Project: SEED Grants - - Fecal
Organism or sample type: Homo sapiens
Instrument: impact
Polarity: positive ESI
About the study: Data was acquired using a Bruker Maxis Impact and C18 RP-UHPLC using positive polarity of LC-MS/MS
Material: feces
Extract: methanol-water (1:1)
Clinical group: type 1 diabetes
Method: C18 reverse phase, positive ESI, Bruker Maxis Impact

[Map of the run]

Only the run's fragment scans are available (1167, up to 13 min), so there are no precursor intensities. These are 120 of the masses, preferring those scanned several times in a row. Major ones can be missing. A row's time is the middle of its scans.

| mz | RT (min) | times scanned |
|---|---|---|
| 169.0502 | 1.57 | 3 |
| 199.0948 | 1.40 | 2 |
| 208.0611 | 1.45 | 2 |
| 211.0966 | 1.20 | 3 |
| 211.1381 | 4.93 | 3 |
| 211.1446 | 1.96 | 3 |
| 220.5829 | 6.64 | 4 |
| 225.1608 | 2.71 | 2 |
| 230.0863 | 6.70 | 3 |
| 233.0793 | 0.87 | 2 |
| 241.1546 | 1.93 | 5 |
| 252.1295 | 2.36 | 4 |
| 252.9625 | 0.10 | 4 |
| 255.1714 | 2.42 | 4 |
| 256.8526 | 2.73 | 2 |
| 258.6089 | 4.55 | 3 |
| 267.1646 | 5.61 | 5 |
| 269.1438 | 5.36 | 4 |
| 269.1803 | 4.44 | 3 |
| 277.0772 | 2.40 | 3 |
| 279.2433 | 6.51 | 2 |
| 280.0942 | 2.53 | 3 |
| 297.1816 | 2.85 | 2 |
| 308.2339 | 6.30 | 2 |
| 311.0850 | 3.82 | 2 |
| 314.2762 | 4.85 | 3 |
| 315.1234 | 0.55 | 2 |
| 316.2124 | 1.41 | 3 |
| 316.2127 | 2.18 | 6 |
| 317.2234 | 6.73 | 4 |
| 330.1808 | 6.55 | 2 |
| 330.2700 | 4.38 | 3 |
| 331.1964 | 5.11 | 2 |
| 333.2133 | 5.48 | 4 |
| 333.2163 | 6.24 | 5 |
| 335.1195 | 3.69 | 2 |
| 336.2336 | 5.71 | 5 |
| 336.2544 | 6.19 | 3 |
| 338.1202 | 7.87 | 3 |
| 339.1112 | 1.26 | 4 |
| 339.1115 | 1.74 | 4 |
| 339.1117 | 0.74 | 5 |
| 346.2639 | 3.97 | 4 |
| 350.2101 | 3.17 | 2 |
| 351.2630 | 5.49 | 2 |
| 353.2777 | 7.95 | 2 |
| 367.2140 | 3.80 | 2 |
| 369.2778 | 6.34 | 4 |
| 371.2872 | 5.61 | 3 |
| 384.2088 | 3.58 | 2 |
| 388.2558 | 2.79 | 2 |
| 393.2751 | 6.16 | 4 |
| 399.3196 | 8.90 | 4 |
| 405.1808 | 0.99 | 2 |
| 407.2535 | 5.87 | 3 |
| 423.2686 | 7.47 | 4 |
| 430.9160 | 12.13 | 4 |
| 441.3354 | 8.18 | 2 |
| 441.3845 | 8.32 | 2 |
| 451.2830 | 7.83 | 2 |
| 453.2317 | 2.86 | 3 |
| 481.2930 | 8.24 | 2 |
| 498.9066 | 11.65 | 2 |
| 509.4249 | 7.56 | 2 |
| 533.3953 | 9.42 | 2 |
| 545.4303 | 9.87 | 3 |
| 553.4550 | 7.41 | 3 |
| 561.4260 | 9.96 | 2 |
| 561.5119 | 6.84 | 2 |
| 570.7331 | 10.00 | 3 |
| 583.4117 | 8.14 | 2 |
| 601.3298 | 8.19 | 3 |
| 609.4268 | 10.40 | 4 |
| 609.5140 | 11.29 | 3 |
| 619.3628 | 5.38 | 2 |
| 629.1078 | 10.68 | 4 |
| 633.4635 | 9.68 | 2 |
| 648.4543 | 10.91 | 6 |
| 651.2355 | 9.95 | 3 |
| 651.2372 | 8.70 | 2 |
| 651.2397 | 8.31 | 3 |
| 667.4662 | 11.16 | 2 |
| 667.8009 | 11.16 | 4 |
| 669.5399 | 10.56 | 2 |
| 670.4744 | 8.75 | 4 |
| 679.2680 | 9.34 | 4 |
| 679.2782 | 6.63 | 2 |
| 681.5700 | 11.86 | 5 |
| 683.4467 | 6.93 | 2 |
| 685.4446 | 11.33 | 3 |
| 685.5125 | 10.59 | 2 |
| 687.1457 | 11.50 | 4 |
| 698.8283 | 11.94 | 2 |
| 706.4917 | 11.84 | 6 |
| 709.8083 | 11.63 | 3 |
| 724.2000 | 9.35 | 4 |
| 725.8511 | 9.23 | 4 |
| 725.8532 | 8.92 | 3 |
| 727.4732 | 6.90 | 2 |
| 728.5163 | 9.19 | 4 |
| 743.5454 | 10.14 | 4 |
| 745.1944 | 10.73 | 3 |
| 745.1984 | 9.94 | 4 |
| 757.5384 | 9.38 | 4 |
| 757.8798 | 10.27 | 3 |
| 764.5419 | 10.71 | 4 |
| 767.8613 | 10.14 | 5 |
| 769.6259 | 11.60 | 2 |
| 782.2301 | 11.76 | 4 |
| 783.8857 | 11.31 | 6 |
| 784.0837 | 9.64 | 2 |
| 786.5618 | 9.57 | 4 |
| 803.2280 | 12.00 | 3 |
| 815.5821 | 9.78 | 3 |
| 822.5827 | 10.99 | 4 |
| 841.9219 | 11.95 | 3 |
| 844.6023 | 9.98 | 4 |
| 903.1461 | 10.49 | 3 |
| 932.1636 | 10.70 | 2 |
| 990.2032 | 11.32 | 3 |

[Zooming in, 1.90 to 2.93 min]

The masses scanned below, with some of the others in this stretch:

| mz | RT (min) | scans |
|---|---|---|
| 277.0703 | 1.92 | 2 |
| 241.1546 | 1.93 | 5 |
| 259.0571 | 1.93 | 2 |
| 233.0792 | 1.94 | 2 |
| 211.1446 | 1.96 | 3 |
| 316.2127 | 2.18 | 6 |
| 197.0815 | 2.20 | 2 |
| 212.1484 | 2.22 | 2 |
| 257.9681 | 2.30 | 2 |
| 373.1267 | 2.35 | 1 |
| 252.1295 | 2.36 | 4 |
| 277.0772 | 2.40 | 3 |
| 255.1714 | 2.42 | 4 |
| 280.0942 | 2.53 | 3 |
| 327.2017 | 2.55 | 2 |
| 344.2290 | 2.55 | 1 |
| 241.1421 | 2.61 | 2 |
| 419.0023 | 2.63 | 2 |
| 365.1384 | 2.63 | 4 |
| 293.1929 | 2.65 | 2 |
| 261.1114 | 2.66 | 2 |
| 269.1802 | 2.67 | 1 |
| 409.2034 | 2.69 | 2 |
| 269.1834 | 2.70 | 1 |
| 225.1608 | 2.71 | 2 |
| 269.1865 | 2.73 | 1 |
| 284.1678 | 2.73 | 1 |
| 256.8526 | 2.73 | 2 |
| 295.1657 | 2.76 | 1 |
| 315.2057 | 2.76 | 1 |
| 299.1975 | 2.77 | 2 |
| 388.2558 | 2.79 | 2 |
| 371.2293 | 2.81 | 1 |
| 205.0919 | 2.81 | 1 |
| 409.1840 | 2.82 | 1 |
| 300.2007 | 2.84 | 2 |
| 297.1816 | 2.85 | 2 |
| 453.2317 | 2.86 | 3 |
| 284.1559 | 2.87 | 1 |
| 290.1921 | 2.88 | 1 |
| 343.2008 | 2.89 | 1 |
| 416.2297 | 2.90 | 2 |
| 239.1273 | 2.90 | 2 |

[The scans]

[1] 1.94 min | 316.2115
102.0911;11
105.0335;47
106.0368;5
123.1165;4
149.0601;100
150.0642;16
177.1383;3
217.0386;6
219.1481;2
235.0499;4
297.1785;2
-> C16H30NO5+; most likely C16H29NO5 as [M+H]+. No structure assigned. A better scan would help confirm this. Estimated probability 0.81.
Candidates for C16H29NO5 [M+H]+, with the chance of each: COC(=O)CCC(=O)OCCN1C(C)(C)CC(O)CC1(C)C, p=0.17; COC(=O)CCC(=O)OC1CC(C)(C)N(CCO)C(C)(C)C1 (in silico), p=0.04; none of these, p=0.79
Peak formulas, by exact mass: 102.0911 C5H12NO+; 105.0335 C7H5O+; 123.1165 C9H15+; 149.0601 C9H9O2+

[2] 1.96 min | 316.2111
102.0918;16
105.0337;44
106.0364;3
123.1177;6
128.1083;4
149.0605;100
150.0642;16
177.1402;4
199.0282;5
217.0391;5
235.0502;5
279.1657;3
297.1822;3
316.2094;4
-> C16H30NO5+; most likely C16H29NO5 as [M+H]+. No structure assigned. A better scan would help confirm this. Estimated probability 0.79.
Candidates for C16H29NO5 [M+H]+, with the chance of each: COC(=O)CCC(=O)OCCN1C(C)(C)CC(O)CC1(C)C, p=0.15; COC(=O)CCC(=O)OC1CC(C)(C)N(CCO)C(C)(C)C1 (in silico), p=0.04; none of these, p=0.81
Peak formulas, by exact mass: 102.0918 C5H12NO+; 105.0337 C7H5O+; 123.1177 C9H15+; 149.0605 C9H9O2+; 316.2094 C16H30NO5+ (precursor)

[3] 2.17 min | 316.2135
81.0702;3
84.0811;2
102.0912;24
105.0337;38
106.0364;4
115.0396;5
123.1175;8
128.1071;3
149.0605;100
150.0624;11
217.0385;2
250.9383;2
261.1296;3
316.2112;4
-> C16H30NO5+; most likely C16H29NO5 as [M+H]+. No structure assigned. A better scan would help confirm this. Estimated probability 0.81.
Candidates for C16H29NO5 [M+H]+, with the chance of each: COC(=O)CCC(=O)OCCN1C(C)(C)CC(O)CC1(C)C, p=0.09; CC1(C)CC(OC(=O)CCCC(=O)O)CC(C)(C)N1CCO (in silico), p=0.03; none of these, p=0.88
Peak formulas, by exact mass: 102.0912 C5H12NO+; 105.0337 C7H5O+; 115.0396 C5H7O3+; 123.1175 C9H15+; 149.0605 C9H9O2+; 316.2112 C16H30NO5+ (precursor)

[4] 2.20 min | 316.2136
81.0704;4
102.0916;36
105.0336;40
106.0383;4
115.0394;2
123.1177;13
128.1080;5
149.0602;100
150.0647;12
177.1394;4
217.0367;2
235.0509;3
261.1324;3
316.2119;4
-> C16H30NO5+; most likely C16H29NO5 as [M+H]+. No structure assigned. A better scan would help confirm this. Estimated probability 0.82.
Candidates for C16H29NO5 [M+H]+, with the chance of each: COC(=O)CCC(=O)OCCN1C(C)(C)CC(O)CC1(C)C, p=0.09; CC1(C)CC(OC(=O)CCCC(=O)O)CC(C)(C)N1CCO (in silico), p=0.03; none of these, p=0.88
Peak formulas, by exact mass: 102.0916 C5H12NO+; 105.0336 C7H5O+; 123.1177 C9H15+; 128.1080 C7H14NO+; 149.0602 C9H9O2+; 316.2119 C16H30NO5+ (precursor)

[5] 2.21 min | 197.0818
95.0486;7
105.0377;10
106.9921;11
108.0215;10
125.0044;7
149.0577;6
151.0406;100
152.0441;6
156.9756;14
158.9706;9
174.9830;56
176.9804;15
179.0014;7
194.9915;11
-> Ion formula probably C10H13O4+. Much of the strong signal is not assigned to this ion.

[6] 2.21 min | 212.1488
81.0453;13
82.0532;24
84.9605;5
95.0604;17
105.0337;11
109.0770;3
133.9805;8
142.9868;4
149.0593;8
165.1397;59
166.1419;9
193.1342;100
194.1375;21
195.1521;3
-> C11H19N2O2+; most likely C11H18N2O2 as [M+H]+. No structure assigned. The selected precursor is its M+1 isotope peak. Estimated probability 0.79.

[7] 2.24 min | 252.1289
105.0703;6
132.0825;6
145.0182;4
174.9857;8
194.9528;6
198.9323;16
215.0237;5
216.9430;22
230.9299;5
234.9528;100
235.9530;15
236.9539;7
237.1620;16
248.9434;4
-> Likely inorganic or metal-containing ion. Estimated probability 0.80.

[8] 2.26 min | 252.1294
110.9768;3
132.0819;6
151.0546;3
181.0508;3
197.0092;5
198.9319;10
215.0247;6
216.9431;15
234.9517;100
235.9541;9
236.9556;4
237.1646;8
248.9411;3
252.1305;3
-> Likely inorganic or metal-containing ion. Estimated probability 0.80.

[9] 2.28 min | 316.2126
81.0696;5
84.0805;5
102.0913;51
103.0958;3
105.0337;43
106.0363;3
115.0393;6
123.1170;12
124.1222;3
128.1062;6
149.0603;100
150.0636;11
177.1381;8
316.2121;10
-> C16H30NO5+; most likely C16H29NO5 as [M+H]+. No structure assigned. A better scan would help confirm this. Estimated probability 0.84.
Candidates for C16H29NO5 [M+H]+, with the chance of each: COC(=O)CCC(=O)OCCN1C(C)(C)CC(O)CC1(C)C, p=0.09; CC1(C)CC(OC(=O)CCCC(=O)O)CC(C)(C)N1CCO (in silico), p=0.03; none of these, p=0.88
Peak formulas, by exact mass: 81.0696 C6H9+; 84.0805 C5H10N+; 102.0913 C5H12NO+; 105.0337 C7H5O+; 115.0393 C5H7O3+; 123.1170 C9H15+; 128.1062 C7H14NO+; 149.0603 C9H9O2+; 316.2121 C16H30NO5+ (precursor)

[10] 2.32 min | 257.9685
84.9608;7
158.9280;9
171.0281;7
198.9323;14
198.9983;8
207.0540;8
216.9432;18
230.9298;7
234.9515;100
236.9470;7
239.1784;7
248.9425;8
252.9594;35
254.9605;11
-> Likely inorganic or metal-containing ion. Estimated probability 0.80.

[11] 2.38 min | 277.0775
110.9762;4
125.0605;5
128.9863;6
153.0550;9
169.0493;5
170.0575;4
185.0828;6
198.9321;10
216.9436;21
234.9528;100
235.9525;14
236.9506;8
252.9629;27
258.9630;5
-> The ion is C12H13N4O2S+. A better scan would help confirm this. Much of the strong signal is not assigned to this ion.

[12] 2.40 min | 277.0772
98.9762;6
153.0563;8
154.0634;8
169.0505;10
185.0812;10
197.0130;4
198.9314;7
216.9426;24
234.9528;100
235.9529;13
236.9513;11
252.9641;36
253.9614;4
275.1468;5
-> The ion is C12H13N4O2S+. A better scan would help confirm this. Much of the strong signal is not assigned to this ion.

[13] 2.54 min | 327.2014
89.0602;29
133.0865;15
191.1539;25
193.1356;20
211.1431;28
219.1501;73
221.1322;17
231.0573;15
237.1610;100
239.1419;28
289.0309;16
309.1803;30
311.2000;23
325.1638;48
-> Ion formula probably C14H31O8+. Much of the strong signal is not assigned to this ion.

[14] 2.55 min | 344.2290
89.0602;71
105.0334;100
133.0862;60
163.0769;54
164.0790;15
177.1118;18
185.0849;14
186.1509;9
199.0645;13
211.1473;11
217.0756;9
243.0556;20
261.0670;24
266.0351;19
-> Likely heptaethylene glycol, OCCOCCOCCOCCOCCOCCOCCO (C14H30O8, [M+NH4]+). Estimated probability 0.72.
Candidates for C14H30O8 [M+NH4]+, with the chance of each: heptaethylene glycol, OCCOCCOCCOCCOCCOCCOCCO, p=0.72; none of these, p=0.28
Peak formulas, by exact mass: 89.0602 C4H9O2+; 105.0334 C7H5O+; 133.0862 C6H13O3+; 163.0769 C10H11O2+; 177.1118 C8H17O4+; 186.1509 C10H20NO2+

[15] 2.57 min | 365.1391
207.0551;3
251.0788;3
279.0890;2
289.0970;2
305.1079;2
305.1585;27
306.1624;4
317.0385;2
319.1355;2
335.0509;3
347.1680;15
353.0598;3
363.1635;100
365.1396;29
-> The ion is C20H22NaO5+. This ion alone may not settle the call. Much of the strong signal is not assigned to this ion.

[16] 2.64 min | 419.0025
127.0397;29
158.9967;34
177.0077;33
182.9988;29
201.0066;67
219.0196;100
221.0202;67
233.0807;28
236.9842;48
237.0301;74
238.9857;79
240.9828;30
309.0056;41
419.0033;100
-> Likely Sucralose, OCC1OC(OC2(CCl)OC(CCl)C(O)C2O)C(O)C(O)C1Cl or a close isomer (C12H19Cl3O8, [M+Na]+). Estimated probability 0.80. Likely class: Organooxygen compounds.
Candidates for C12H19Cl3O8 [M+Na]+, with the chance of each: Sucralose, OCC1OC(OC2(CCl)OC(CCl)C(O)C2O)C(O)C(O)C1Cl, p=0.30; OC1C(CCl)OC(OC2(CCl)OC(CCl)C(O)C2O)C(O)C1O, p=0.18; OCC1OC(CCl)(OC2OC(CCl)C(Cl)C(O)C2O)C(O)C1O, p=0.12; OCC1(OC2OC(CCl)C(Cl)C(O)C2O)OC(CCl)C(O)C1O, p=0.11; CC1(OC2OC(CO)C(Cl)C(O)C2O)OC(C(Cl)Cl)C(O)C1O, p=0.08; none of these, p=0.21
Peak formulas, by exact mass: 127.0397 C6H7O3+; 240.9828 C11H7Cl2O2+; 309.0056 C9H16Cl3O5+; 419.0033 C12H19Cl3NaO8+ (precursor)

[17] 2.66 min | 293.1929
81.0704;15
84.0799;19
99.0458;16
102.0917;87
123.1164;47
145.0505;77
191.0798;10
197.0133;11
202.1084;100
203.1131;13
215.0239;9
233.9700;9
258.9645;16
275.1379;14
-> Fragments with one fitting formula: 84.0799 C5H10N+.

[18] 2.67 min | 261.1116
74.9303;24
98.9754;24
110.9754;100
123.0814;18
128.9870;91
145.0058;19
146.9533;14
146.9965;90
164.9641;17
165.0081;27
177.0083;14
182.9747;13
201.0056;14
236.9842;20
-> Reads as calcium adduct ion (CaC7H22N2O4Na+). Estimated probability 0.60.

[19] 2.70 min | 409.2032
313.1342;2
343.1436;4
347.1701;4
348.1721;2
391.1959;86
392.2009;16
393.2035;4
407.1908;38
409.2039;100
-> Mass differences fit H2O to 391.1959. Formula candidates: C26H25N4O+ 0.32.

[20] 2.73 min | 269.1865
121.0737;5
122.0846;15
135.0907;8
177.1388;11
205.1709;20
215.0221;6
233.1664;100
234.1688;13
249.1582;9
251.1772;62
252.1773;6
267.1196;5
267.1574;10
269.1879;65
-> Ion formula probably C14H25N2O3+. Estimated probability 0.60.
Peak formulas, by exact mass: 135.0907 C8H11N2+; 177.1388 C11H17N2+ (loss of C3H8O3); 205.1709 C13H21N2+ (loss of CH2O2 + H2O); 233.1664 C14H21N2O+ (loss of 2 H2O); 251.1772 C14H23N2O2+ (loss of H2O); 269.1879 C14H25N2O3+ (precursor)

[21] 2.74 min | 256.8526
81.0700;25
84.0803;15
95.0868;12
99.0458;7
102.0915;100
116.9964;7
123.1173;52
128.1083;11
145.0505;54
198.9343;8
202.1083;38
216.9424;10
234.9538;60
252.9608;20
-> Not annotated.

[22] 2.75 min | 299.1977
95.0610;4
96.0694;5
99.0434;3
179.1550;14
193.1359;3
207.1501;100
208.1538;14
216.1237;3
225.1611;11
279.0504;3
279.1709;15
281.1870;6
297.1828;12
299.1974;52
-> Ion formula probably C15H27N2O4+. Estimated probability 0.77.
Peak formulas, by exact mass: 179.1550 C11H19N2+; 207.1501 C12H19N2O+ (loss of C3H8O3); 225.1611 C12H21N2O2+ (loss of C3H6O2); 281.1870 C15H25N2O3+ (loss of H2O); 299.1974 C15H27N2O4+ (precursor)

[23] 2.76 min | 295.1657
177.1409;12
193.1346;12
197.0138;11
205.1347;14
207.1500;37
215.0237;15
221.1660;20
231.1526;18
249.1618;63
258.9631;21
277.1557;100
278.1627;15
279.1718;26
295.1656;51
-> C15H23N2O4+; most likely C15H22N2O4 as [M+H]+. No structure assigned. Estimated probability 0.82.
Peak formulas, by exact mass: 177.1409 C11H17N2+; 193.1346 C11H17N2O+; 205.1347 C12H17N2O+ (loss of C3H6O3); 207.1500 C12H19N2O+ (loss of C3H4O3); 221.1660 C13H21N2O+ (loss of C2H2O3); 249.1618 C14H21N2O2+ (loss of CH2O2); 277.1557 C15H21N2O3+ (loss of H2O); 295.1656 C15H23N2O4+ (precursor)

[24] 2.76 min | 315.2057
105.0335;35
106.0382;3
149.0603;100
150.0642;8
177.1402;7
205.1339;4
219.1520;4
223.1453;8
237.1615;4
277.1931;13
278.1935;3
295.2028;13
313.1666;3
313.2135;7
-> Formula candidates: C19H27N2O2+ 0.25.

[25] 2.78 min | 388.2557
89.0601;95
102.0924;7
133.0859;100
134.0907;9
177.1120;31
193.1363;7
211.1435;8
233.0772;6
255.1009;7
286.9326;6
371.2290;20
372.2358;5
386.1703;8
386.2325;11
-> Likely Octaethylene glycol, OCCOCCOCCOCCOCCOCCOCCOCCO (C16H34O9, [M+NH4]+). Estimated probability 0.85. Likely class: Organooxygen compounds.
Candidates for C16H34O9 [M+NH4]+, with the chance of each: Octaethylene glycol, OCCOCCOCCOCCOCCOCCOCCOCCO, p=0.85; none of these, p=0.15
Peak formulas, by exact mass: 89.0601 C4H9O2+; 133.0859 C6H13O3+; 177.1120 C8H17O4+; 371.2290 C16H35O9+ (loss of NH3)

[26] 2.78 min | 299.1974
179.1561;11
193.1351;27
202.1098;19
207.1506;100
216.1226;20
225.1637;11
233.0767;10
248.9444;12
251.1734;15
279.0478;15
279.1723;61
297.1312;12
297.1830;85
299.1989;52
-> Ion formula probably C15H27N2O4+. A better scan would help confirm this.

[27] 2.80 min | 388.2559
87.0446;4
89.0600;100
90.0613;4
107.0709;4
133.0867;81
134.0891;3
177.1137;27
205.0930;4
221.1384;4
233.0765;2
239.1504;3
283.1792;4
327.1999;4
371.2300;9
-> Likely Octaethylene glycol, OCCOCCOCCOCCOCCOCCOCCOCCO (C16H34O9, [M+NH4]+). Estimated probability 0.87.
Candidates for C16H34O9 [M+NH4]+, with the chance of each: Octaethylene glycol, OCCOCCOCCOCCOCCOCCOCCOCCO, p=0.87; none of these, p=0.13
Peak formulas, by exact mass: 89.0600 C4H9O2+; 133.0867 C6H13O3+; 177.1137 C8H17O4+; 327.1999 C14H31O8+ (loss of C2H7NO); 371.2300 C16H35O9+ (loss of NH3)

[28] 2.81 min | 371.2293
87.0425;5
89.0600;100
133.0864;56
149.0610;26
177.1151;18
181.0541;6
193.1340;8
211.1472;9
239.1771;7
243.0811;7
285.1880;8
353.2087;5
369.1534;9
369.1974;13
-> Comes out with scan 25, and together they fit one molecule, C16H34O9, as [M+NH4]+ there and [M+H]+ here. Tentatively Octaethylene glycol, OCCOCCOCCOCCOCCOCCOCCOCCO (C16H34O9, [M+H]+). A better scan would help confirm this. Estimated probability 0.64.
Candidates for C16H34O9 [M+H]+, with the chance of each: Octaethylene glycol, OCCOCCOCCOCCOCCOCCOCCOCCO, p=0.64; none of these, p=0.36
Peak formulas, by exact mass: 87.0425 C4H7O2+; 89.0600 C4H9O2+; 133.0864 C6H13O3+; 149.0610 C9H9O2+

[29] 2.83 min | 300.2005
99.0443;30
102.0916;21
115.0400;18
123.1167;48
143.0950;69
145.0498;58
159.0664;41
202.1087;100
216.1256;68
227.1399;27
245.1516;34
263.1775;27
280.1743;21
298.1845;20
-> Ion formula probably C15H27N2O4+. The selected precursor is its M+1 isotope peak. Estimated probability 0.71.

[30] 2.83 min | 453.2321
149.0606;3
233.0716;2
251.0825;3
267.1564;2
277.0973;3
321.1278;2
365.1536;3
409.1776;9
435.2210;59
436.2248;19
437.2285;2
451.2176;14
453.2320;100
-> Mass differences fit H2O to 435.2210. Formula candidates: C27H34ClN2O2+ 0.16.

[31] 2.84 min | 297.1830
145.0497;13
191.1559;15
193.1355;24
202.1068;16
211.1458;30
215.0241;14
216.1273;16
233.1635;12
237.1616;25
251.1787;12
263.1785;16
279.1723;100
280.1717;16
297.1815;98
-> Likely CC1CCC2C(C)C(=O)N(N)C3OC4(C)CCC1C23OO4 (C15H24N2O4, [M+H]+). Estimated probability 0.71.
Candidates for C15H24N2O4 [M+H]+, with the chance of each: CC1CCC2C(C)C(=O)N(N)C3OC4(C)CCC1C23OO4, p=0.71; none of these, p=0.29
Peak formulas, by exact mass: 145.0497 C6H9O4+; 191.1559 C12H19N2+; 193.1355 C11H17N2O+; 202.1068 C9H16NO4+ (loss of C6H9N); 211.1458 C11H19N2O2+ (loss of C4H6O2); 233.1635 C14H21N2O+ (loss of CH2O2 + H2O); 237.1616 C13H21N2O2+ (loss of C2H4O2); 251.1787 C14H23N2O2+ (loss of CH2O2); 279.1723 C15H23N2O3+ (loss of H2O); 297.1815 C15H25N2O4+ (precursor)

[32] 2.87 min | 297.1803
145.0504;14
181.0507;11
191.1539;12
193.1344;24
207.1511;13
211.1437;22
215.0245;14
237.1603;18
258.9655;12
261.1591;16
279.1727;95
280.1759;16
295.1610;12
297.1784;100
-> C15H25N2O4+; most likely C15H24N2O4 as [M+H]+. No structure assigned. Estimated probability 0.70.
Candidates for C15H24N2O4 [M+H]+, with the chance of each: CC1CCC2C(C)C(=O)N(N)C3OC4(C)CCC1C23OO4, p=0.38; O=C1C(O)CCC2C3CC(O)CN4CCCC(O)(CN12)C34, p=0.04; none of these, p=0.58
Peak formulas, by exact mass: 145.0504 C6H9O4+; 181.0507 C9H9O4+; 191.1539 C12H19N2+; 193.1344 C11H17N2O+; 207.1511 C12H19N2O+ (loss of C3H6O3); 211.1437 C11H19N2O2+ (loss of C4H6O2); 237.1603 C13H21N2O2+ (loss of C2H4O2); 261.1591 C15H21N2O2+ (loss of 2 H2O); 279.1727 C15H23N2O3+ (loss of H2O); 297.1784 C15H25N2O4+ (precursor)

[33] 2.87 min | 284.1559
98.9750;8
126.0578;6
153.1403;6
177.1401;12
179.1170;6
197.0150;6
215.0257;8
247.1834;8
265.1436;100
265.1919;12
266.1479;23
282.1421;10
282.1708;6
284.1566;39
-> Fragments with one fitting formula: 153.1403 C9H17N2+.

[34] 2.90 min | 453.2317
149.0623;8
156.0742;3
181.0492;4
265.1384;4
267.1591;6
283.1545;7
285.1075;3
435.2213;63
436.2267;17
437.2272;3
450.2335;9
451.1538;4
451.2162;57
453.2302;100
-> Mass differences fit H2O to 435.2213. Formula candidates: C25H33N4O2S+ 0.10.

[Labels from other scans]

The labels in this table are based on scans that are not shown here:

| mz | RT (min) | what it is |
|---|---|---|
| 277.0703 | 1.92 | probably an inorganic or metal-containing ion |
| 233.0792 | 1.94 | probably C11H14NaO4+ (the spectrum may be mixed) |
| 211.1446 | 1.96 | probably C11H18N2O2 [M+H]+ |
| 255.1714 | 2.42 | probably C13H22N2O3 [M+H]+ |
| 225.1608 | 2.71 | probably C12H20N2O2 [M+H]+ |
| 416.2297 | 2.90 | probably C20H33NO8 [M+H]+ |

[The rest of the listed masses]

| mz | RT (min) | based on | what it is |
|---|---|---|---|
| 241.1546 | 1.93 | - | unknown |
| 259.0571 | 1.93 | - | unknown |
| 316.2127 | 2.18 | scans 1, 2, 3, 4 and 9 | probably C16H29NO5 [M+H]+ |
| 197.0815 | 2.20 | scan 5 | tentatively C10H13O4+ (the spectrum may be mixed) |
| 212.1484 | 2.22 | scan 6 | perhaps an isotope peak of C11H19N2O2+ |
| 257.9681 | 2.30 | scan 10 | probably an inorganic or metal-containing ion |
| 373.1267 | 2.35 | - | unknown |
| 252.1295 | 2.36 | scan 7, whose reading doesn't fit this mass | unknown |
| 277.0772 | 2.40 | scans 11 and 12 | probably C12H13N4O2S+ (the spectrum may be mixed) |
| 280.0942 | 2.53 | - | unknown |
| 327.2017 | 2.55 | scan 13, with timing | probably [M+H]+ of the molecule that gives 344.2290 (likely heptaethylene glycol), usually a lab contaminant |
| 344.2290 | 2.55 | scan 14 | likely heptaethylene glycol, C14H30O8 [M+NH4]+, usually a lab contaminant |
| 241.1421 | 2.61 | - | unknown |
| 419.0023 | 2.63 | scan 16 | likely Sucralose or an isomer, C12H19Cl3O8 [M+Na]+ |
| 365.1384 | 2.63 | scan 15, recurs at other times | probably C20H22NaO5+ (the spectrum may be mixed) (perhaps background, or a peak's tail) |
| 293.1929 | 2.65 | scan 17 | unknown |
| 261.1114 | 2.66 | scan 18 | probably a calcium adduct ion |
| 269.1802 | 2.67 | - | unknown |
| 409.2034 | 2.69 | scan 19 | unknown |
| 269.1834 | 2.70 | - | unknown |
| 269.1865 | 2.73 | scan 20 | tentatively C14H25N2O3+ |
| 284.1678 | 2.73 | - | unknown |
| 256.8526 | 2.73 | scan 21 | unknown |
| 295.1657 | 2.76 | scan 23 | probably C15H22N2O4 [M+H]+ |
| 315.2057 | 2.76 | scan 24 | unknown |
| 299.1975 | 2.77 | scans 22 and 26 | tentatively C15H27N2O4+ |
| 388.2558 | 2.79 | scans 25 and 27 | likely Octaethylene glycol, C16H34O9 [M+NH4]+, usually a lab contaminant |
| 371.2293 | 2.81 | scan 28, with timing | probably [M+H]+ of the molecule that gives 388.2558 (likely Octaethylene glycol), usually a lab contaminant |
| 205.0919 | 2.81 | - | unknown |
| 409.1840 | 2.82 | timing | probably [M+K]+ of the molecule that gives 388.2558 (likely Octaethylene glycol), usually a lab contaminant |
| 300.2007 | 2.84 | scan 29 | perhaps an isotope peak of C15H27N2O4+ |
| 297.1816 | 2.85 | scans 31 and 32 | likely CC1CCC2C(C)C(=O)N(N)C3OC4(C)CCC1C23OO4, C15H24N2O4 [M+H]+ |
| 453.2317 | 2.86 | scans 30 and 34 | unknown |
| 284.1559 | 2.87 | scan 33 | unknown |
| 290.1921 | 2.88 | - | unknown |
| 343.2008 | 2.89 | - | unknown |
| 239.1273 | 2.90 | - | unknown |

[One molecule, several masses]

- At 2.55 min, 2 masses probably come from one molecule, likely heptaethylene glycol (C14H30O8), usually a lab contaminant: 344.2290 [M+NH4]+ and 327.2017 [M+H]+.
- At 2.79 min, 3 masses probably come from one molecule, likely Octaethylene glycol (C16H34O9), usually a lab contaminant: 388.2558 [M+NH4]+, 371.2293 [M+H]+ and 409.1840 [M+K]+.